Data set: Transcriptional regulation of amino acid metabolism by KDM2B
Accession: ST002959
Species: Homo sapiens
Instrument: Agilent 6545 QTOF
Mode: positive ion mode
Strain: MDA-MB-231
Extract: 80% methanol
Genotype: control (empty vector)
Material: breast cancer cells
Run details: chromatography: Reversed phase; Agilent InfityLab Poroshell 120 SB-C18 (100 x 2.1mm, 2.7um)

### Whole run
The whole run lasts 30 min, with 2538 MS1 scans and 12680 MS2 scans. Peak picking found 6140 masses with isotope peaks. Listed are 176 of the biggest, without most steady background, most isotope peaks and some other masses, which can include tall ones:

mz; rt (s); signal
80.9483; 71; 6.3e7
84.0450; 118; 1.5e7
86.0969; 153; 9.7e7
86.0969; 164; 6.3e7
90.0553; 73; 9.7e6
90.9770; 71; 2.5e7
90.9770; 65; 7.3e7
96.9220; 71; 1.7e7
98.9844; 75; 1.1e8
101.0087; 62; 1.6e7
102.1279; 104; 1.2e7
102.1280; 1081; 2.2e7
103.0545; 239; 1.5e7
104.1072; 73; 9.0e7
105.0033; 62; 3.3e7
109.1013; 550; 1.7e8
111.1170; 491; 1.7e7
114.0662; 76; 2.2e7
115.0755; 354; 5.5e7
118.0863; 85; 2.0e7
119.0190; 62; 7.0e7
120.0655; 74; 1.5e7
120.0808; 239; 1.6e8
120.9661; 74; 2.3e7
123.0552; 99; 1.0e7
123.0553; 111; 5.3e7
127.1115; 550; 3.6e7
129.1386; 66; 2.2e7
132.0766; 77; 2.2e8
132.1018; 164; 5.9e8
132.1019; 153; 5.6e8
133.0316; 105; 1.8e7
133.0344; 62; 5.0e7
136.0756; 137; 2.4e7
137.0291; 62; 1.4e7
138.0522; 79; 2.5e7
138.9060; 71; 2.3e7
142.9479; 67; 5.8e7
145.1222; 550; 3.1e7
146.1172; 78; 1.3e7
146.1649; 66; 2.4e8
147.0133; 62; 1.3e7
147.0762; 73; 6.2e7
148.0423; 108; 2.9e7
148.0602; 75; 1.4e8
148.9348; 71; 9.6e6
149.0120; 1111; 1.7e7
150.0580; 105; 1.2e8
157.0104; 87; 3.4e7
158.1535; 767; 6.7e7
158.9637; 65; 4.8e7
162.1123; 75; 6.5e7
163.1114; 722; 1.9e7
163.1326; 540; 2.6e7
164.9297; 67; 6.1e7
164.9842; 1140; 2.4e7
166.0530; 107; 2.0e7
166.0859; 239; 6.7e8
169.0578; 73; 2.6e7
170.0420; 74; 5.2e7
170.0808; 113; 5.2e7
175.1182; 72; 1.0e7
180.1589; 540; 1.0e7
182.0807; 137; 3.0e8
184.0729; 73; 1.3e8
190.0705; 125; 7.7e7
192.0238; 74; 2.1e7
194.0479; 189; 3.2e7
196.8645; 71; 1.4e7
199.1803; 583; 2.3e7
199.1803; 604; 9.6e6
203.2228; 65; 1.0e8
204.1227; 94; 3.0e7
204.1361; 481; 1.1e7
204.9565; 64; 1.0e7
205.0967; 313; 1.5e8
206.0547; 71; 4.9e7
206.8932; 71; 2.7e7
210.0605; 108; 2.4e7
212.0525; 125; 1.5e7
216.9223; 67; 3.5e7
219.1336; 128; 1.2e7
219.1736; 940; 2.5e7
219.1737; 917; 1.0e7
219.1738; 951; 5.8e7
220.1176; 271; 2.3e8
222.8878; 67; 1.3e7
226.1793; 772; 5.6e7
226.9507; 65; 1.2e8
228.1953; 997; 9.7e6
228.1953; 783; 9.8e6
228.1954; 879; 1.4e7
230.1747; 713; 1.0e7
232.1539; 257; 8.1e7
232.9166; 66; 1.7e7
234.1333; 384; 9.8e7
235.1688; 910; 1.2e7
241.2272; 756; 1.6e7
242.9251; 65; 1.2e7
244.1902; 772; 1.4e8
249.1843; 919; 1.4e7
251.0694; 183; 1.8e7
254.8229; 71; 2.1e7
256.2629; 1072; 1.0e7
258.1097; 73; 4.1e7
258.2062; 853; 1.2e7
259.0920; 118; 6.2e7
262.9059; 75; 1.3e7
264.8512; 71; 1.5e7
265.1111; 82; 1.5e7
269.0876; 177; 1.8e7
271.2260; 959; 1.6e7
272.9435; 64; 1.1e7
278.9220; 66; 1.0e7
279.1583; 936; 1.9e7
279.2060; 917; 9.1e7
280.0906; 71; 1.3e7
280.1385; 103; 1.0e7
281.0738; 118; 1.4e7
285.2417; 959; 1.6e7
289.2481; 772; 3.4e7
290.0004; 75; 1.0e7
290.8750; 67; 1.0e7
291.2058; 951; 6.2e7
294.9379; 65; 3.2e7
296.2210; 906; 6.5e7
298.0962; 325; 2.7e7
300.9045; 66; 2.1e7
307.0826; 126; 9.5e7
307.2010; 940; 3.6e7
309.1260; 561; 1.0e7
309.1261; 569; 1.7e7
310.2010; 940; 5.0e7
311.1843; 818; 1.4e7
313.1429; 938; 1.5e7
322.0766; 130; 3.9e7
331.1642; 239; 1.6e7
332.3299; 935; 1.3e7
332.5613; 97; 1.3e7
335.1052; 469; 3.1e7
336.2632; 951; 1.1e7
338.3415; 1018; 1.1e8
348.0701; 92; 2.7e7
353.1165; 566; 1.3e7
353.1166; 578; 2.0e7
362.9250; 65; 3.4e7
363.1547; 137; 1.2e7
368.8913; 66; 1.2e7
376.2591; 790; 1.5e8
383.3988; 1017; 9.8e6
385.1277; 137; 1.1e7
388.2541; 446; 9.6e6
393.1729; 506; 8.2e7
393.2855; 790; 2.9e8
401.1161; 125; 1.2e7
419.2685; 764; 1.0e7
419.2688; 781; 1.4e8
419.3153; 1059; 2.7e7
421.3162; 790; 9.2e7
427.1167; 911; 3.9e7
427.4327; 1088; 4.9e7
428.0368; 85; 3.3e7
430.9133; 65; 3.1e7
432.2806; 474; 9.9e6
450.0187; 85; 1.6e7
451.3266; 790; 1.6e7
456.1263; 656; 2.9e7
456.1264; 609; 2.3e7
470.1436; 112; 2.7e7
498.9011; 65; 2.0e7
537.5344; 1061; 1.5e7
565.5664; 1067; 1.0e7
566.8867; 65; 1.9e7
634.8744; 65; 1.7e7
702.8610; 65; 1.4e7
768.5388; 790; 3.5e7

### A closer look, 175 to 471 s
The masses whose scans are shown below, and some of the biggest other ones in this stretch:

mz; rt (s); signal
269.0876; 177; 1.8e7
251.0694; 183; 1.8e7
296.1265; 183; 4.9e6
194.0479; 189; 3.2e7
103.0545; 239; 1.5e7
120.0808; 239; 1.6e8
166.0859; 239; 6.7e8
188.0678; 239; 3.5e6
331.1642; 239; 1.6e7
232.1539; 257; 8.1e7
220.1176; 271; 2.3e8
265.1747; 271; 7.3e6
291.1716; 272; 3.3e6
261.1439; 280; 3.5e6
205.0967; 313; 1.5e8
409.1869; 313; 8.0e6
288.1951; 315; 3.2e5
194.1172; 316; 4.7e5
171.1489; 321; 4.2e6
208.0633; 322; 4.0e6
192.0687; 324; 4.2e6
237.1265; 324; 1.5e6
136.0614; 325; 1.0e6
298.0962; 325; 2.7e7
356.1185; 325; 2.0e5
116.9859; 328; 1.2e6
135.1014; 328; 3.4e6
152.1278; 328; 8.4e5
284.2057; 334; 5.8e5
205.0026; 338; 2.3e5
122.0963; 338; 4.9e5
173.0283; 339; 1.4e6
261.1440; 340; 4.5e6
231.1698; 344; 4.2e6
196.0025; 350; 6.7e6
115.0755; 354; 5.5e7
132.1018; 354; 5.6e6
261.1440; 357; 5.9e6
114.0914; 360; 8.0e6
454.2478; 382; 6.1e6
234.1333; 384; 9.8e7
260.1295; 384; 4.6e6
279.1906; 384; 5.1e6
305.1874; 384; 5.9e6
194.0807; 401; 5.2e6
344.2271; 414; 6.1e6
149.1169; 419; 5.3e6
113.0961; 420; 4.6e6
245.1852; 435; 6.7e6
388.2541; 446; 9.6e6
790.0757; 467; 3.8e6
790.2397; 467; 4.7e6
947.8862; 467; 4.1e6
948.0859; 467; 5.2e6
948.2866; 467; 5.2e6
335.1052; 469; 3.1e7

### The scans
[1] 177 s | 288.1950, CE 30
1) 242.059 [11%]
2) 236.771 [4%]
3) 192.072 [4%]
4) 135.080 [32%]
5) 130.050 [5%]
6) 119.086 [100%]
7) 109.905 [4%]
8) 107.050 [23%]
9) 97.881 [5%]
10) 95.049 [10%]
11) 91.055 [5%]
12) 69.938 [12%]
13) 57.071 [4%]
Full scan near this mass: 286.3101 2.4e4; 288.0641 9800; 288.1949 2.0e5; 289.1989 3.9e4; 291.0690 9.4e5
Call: Ion C18H26NO2+, likely [M+NH4]+ of C18H22O2; structure open.
Peak assignments:
- m/z 57.071 C4H9+
- m/z 91.055 C7H7+
- m/z 95.049 C6H7O+
- m/z 107.050 C7H7O+
- m/z 119.086 C9H11+
- m/z 135.080 C9H11O+
Chance of each structure for C18H22O2 [M+NH4]+:
- Dicumyl peroxide, CC(C)(OOC(C)(C)c1ccccc1)c1ccccc1, p=10%
- none of these, p=90%

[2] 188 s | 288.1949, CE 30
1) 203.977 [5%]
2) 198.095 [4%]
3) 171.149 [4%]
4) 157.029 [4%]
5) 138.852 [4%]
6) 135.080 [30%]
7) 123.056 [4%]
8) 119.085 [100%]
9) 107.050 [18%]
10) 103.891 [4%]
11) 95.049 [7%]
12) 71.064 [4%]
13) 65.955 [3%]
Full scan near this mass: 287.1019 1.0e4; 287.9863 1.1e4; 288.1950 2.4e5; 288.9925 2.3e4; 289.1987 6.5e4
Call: Ion C18H26NO2+, likely [M+NH4]+ of C18H22O2; structure open.
Peak assignments:
- m/z 95.049 C6H7O+
- m/z 107.050 C7H7O+
- m/z 119.085 C9H11+
- m/z 135.080 C9H11O+
Chance of each structure for C18H22O2 [M+NH4]+:
- Dicumyl peroxide, CC(C)(OOC(C)(C)c1ccccc1)c1ccccc1, p=10%
- none of these, p=90%

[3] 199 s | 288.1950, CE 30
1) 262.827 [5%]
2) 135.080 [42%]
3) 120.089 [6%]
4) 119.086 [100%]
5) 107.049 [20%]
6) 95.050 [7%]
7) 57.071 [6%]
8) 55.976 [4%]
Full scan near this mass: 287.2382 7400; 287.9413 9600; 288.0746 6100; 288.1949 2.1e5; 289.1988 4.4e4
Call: Ion C18H26NO2+, likely [M+NH4]+ of C18H22O2; structure open.
Peak assignments:
- m/z 57.071 C4H9+
- m/z 95.050 C6H7O+
- m/z 107.049 C7H7O+
- m/z 119.086 C9H11+
- m/z 135.080 C9H11O+
Chance of each structure for C18H22O2 [M+NH4]+:
- Dicumyl peroxide, CC(C)(OOC(C)(C)c1ccccc1)c1ccccc1, p=10%
- none of these, p=90%

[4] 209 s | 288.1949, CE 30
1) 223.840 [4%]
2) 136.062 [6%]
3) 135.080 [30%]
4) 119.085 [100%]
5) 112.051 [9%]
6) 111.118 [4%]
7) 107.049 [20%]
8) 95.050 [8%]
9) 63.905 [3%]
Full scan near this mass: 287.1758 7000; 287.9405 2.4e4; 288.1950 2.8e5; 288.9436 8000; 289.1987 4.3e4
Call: Ion C18H26NO2+, likely [M+NH4]+ of C18H22O2; structure open.
Peak assignments:
- m/z 95.050 C6H7O+
- m/z 107.049 C7H7O+
- m/z 119.085 C9H11+
- m/z 135.080 C9H11O+
Chance of each structure for C18H22O2 [M+NH4]+:
- Dicumyl peroxide, CC(C)(OOC(C)(C)c1ccccc1)c1ccccc1, p=10%
- none of these, p=90%

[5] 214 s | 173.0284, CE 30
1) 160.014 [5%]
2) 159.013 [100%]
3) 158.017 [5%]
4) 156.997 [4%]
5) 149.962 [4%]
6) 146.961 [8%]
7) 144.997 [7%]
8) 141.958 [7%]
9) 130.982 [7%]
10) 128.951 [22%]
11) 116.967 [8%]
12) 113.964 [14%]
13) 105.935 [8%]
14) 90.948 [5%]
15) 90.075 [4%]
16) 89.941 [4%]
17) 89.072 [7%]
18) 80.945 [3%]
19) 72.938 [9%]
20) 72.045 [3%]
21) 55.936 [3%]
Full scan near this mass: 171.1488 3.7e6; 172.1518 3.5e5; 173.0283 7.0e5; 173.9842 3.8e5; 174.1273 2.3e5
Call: Likely inorganic or metal-containing ion.

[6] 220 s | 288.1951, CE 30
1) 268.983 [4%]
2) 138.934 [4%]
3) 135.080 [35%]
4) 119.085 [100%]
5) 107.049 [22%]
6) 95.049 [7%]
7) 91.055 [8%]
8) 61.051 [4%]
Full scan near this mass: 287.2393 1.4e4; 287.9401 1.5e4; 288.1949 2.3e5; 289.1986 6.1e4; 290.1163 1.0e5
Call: Ion C18H26NO2+, likely [M+NH4]+ of C18H22O2; structure open. Class: Benzene and substituted derivatives.
Peak assignments:
- m/z 91.055 C7H7+
- m/z 95.049 C6H7O+
- m/z 107.049 C7H7O+
- m/z 119.085 C9H11+
- m/z 135.080 C9H11O+
Chance of each structure for C18H22O2 [M+NH4]+:
- Dicumyl peroxide, CC(C)(OOC(C)(C)c1ccccc1)c1ccccc1, p=10%
- none of these, p=90%

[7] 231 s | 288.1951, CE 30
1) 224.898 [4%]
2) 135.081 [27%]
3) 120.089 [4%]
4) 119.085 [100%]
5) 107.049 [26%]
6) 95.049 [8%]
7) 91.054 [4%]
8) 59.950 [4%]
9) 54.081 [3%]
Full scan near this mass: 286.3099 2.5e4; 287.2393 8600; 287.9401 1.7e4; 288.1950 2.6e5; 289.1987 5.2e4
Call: Ion C18H26NO2+, likely [M+NH4]+ of C18H22O2; structure open.
Peak assignments:
- m/z 91.054 C7H7+
- m/z 95.049 C6H7O+
- m/z 107.049 C7H7O+
- m/z 119.085 C9H11+
- m/z 135.081 C9H11O+
Chance of each structure for C18H22O2 [M+NH4]+:
- Dicumyl peroxide, CC(C)(OOC(C)(C)c1ccccc1)c1ccccc1, p=10%
- none of these, p=90%

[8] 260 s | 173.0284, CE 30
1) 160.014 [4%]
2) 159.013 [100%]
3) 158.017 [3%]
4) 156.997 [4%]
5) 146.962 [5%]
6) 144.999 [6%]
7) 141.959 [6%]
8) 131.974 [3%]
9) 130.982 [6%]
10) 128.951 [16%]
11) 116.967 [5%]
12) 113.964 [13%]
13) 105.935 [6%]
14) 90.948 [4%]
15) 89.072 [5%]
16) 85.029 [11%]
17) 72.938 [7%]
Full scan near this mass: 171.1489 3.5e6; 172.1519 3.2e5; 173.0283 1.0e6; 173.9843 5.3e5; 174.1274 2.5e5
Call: Likely inorganic or metal-containing ion.

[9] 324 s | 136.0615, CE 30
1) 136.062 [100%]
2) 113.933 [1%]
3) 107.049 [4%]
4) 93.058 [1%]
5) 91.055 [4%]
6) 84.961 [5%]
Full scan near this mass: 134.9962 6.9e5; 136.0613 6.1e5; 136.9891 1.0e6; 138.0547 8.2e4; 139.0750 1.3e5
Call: Tentative composition C5H6N5+.

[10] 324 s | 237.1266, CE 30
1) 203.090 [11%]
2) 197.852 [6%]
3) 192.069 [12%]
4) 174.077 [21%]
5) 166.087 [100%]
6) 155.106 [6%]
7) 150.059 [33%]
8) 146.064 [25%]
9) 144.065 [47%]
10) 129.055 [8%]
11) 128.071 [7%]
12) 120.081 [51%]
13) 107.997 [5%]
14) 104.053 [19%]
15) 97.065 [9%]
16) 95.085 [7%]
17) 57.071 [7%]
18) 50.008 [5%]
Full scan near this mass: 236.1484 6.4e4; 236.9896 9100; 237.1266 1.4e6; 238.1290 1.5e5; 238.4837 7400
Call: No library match. Formula: undetermined. Precursor loses C2H7N to 192.069, C3H9NO2 to 146.064. By mass alone: 97.065 C6H9O+, 95.085 C7H11+.

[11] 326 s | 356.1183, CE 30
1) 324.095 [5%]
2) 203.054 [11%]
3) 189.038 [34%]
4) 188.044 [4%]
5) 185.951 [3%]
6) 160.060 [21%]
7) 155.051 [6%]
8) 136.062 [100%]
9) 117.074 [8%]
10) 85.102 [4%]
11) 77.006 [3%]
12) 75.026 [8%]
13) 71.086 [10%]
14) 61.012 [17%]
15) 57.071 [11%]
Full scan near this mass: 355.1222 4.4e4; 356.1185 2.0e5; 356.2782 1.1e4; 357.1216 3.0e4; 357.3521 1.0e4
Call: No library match. Formula: undetermined. By mass alone: 136.062 C5H6N5+, 57.071 C4H9+.

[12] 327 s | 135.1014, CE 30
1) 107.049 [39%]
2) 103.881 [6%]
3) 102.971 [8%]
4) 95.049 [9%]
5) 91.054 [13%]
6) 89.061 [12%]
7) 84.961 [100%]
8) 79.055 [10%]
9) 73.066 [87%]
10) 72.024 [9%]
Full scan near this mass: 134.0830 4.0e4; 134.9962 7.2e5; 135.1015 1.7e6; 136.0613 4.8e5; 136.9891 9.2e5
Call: Ion formula C6H15O3+; adduct and structure open. This scan alone may not settle the call.

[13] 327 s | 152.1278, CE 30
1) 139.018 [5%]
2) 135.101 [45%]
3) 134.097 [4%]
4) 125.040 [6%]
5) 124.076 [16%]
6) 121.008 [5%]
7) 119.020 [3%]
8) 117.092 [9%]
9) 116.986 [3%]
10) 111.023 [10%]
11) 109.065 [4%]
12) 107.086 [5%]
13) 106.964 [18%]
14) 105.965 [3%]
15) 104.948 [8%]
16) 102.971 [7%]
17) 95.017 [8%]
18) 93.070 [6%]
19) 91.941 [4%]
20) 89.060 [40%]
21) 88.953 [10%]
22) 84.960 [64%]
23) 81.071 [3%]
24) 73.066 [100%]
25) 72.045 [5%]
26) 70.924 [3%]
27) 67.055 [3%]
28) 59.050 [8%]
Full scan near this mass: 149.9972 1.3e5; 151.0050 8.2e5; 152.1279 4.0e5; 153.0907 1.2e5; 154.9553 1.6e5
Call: Tentatively 2-(2-Ethoxyethoxy)ethanol, CCOCCOCCO (C6H14O3, [M+NH4]+).
Peak assignments:
- m/z 59.050 C3H7O+
- m/z 73.066 C4H9O+
- m/z 89.060 C4H9O2+
- m/z 117.092 C6H13O2+ loss of H2O + NH3
- m/z 135.101 C6H15O3+ loss of NH3
Chance of each structure for C6H14O3 [M+NH4]+:
- 2-(2-Ethoxyethoxy)ethanol, CCOCCOCCO, p=59%
- none of these, p=41%

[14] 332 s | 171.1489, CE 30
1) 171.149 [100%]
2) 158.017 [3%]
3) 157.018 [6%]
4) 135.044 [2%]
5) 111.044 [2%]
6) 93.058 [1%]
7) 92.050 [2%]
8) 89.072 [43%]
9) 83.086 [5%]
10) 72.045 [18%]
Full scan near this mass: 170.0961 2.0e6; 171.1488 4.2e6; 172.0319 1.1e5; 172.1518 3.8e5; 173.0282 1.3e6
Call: Tentatively 3-Cyclohexyl-1,1-dimethylurea, CN(C)C(=O)NC1CCCCC1 (C9H18N2O, [M+H]+).
Peak assignments:
- m/z 72.045 C3H6NO+ loss of C6H13N
- m/z 83.086 C6H11+ loss of C3H8N2O
- m/z 89.072 C3H9N2O+ loss of C6H10
- m/z 171.149 precursor
Chance of each structure for C9H18N2O [M+H]+:
- 3-Cyclohexyl-1,1-dimethylurea, CN(C)C(=O)NC1CCCCC1, p=64%
- none of these, p=36%

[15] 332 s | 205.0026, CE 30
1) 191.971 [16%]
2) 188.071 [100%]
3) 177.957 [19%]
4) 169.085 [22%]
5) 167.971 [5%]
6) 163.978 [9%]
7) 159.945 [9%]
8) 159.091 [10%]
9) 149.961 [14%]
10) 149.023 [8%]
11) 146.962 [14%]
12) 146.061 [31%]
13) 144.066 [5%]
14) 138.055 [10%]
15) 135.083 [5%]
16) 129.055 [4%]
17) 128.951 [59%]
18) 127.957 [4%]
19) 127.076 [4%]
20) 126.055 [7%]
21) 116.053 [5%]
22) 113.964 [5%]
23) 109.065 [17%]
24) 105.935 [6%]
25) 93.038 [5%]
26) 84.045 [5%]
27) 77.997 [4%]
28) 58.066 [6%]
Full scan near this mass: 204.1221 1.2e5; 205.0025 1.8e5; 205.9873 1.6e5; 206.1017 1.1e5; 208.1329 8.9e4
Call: Reads as iron adduct ion (FeC5H11NO4+).

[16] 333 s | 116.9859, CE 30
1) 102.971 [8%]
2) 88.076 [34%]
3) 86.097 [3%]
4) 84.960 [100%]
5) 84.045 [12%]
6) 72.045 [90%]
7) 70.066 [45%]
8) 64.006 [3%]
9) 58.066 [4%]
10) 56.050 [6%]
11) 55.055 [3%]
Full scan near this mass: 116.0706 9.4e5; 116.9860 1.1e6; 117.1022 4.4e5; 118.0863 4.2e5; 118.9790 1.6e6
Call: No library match. Formula: undetermined. Precursor loses CH4O to 84.960.

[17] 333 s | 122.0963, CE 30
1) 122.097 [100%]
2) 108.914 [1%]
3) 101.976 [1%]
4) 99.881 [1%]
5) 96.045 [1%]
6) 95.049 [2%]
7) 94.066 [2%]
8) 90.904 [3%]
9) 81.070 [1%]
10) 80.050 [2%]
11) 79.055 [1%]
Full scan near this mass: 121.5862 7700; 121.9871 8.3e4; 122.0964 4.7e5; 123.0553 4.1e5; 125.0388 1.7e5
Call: Ion formula C8H12N+; adduct and structure open.

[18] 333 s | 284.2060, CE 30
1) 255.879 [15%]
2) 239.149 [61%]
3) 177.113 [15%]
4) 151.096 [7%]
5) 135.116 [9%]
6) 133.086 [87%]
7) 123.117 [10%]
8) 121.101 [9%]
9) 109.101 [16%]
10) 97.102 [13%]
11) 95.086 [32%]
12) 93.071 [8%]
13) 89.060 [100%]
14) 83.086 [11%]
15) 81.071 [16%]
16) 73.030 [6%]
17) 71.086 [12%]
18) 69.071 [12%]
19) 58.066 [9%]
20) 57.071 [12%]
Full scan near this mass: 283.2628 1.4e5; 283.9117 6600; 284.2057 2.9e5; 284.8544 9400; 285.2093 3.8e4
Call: Ion C12H30NO6+, likely [M+NH4]+ of C12H26O6; structure open.
Peak assignments:
- m/z 57.071 C4H9+
- m/z 69.071 C5H9+
- m/z 71.086 C5H11+
- m/z 73.030 C3H5O2+
- m/z 81.071 C6H9+
- m/z 83.086 C6H11+
- m/z 89.060 C4H9O2+
- m/z 93.071 C7H9+
- m/z 95.086 C7H11+
- m/z 97.102 C7H13+
- m/z 109.101 C8H13+
- m/z 121.101 C9H13+
- m/z 123.117 C9H15+
- m/z 133.086 C6H13O3+
- m/z 151.096 C6H15O4+
- m/z 239.149 C10H23O6+ loss of C2H7N

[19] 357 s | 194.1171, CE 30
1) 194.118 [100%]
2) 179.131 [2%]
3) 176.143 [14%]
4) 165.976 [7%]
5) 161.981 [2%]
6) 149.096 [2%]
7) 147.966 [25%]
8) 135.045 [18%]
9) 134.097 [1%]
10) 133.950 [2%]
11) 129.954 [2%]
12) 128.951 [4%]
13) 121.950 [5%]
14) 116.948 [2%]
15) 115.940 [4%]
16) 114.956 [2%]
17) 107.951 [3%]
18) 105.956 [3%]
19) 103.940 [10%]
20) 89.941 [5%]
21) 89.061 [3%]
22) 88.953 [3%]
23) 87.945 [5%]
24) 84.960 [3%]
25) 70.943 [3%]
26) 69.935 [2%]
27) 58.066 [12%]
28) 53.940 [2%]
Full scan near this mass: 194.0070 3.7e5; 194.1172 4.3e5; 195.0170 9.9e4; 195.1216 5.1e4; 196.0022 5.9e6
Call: Tentative composition C11H16NO2+. This scan alone may not settle the call.

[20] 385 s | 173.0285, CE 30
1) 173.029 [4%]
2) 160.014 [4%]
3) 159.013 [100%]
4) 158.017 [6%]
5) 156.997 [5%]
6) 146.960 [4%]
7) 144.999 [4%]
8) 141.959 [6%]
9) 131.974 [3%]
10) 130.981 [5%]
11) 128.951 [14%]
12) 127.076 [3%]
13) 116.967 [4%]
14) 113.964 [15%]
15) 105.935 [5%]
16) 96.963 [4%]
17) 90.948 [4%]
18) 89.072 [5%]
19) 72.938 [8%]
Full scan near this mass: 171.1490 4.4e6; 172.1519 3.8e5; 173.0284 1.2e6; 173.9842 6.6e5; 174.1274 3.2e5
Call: Likely inorganic or metal-containing ion.

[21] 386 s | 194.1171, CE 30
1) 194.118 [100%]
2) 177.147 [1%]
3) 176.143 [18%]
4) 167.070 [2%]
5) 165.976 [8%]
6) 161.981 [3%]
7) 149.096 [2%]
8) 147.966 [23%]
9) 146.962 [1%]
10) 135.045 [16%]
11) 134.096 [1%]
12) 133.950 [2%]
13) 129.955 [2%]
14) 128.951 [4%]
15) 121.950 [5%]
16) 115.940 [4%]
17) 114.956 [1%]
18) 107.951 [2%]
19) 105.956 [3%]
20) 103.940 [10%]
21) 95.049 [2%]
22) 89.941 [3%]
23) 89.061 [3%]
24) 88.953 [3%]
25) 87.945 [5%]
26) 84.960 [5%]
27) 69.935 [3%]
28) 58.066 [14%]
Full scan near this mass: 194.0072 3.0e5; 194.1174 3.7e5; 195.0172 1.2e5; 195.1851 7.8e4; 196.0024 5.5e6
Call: Tentative composition C11H16NO2+. This scan alone may not settle the call.

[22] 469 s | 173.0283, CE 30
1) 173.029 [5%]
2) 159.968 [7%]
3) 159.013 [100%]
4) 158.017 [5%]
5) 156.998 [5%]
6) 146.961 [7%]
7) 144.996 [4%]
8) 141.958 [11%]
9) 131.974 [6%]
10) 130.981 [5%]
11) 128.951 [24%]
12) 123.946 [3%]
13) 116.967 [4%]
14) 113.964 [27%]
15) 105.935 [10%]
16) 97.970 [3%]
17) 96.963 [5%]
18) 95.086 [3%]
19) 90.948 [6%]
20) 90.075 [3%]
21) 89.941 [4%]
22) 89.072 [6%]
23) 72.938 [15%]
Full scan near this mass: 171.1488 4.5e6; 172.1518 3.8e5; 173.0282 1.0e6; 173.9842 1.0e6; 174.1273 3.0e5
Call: Likely inorganic or metal-containing ion.

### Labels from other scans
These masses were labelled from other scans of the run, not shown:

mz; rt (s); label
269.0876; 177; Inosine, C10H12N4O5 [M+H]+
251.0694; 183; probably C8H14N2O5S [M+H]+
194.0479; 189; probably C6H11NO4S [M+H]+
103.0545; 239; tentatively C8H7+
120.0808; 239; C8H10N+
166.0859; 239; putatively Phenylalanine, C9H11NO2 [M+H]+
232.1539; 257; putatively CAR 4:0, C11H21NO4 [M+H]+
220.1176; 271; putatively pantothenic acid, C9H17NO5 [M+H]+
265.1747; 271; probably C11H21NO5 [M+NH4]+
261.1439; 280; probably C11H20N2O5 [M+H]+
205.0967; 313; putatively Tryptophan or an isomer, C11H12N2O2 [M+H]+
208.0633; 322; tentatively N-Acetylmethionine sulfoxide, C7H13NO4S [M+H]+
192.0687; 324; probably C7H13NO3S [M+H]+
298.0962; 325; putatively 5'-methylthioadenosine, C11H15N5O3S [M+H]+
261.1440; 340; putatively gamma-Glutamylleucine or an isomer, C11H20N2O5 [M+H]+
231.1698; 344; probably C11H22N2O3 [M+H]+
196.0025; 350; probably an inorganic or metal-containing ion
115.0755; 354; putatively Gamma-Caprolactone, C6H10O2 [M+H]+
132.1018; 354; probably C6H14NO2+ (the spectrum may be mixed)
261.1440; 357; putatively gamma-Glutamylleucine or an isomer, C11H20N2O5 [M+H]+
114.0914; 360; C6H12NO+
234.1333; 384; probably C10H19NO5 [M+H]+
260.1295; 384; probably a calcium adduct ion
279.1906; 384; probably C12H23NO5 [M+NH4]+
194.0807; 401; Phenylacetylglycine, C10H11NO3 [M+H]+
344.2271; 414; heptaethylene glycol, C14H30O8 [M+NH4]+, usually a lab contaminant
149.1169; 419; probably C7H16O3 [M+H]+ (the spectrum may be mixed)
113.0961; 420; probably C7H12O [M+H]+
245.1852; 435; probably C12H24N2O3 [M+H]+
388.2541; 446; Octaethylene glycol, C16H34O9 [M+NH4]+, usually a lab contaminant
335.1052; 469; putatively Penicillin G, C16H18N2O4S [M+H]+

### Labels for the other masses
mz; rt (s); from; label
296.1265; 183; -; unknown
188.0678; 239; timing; probably [M+Na]+ of the molecule that gives 166.0859 (putatively Phenylalanine)
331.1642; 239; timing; probably [2M+H]+ of the molecule that gives 166.0859 (putatively Phenylalanine)
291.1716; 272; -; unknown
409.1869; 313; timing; probably [2M+H]+ of the molecule that gives 205.0967 (putatively Tryptophan or an isomer)
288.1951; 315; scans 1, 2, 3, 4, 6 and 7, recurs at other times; probably C18H22O2 [M+NH4]+ (perhaps background, or a peak's tail)
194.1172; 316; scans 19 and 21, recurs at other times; tentatively C11H16NO2+ (perhaps background, or a peak's tail)
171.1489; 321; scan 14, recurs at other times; tentatively 3-Cyclohexyl-1,1-dimethylurea, C9H18N2O [M+H]+ (perhaps background, or a peak's tail)
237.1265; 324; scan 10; unknown
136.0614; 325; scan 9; tentatively C5H6N5+
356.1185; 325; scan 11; unknown
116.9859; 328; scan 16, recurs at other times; unknown (perhaps background, or a peak's tail)
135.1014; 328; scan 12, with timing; probably [M+H]+ of the molecule that gives 152.1278 (tentatively 2-(2-Ethoxyethoxy)ethanol), usually a lab contaminant
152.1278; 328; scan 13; tentatively 2-(2-Ethoxyethoxy)ethanol, C6H14O3 [M+NH4]+, usually a lab contaminant
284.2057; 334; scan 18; probably C12H26O6 [M+NH4]+
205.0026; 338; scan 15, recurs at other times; probably an iron adduct ion (perhaps background, or a peak's tail)
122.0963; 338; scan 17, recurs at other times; probably C8H12N+ (perhaps background, or a peak's tail)
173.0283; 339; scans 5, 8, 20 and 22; probably an inorganic or metal-containing ion
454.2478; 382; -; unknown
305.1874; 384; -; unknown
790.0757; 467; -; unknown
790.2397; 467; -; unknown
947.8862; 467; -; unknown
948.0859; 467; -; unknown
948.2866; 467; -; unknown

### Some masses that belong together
- At 239 s, 3 masses probably come from one molecule, putatively Phenylalanine (C9H11NO2): 166.0859 [M+H]+, 188.0678 [M+Na]+ and 331.1642 [2M+H]+.
- At 313 s, 2 masses probably come from one molecule, putatively Tryptophan or an isomer (C11H12N2O2): 205.0967 [M+H]+ and 409.1869 [2M+H]+.
- At 328 s, 2 masses probably come from one molecule, tentatively 2-(2-Ethoxyethoxy)ethanol (C6H14O3), usually a lab contaminant: 152.1278 [M+NH4]+ and 135.1014 [M+H]+.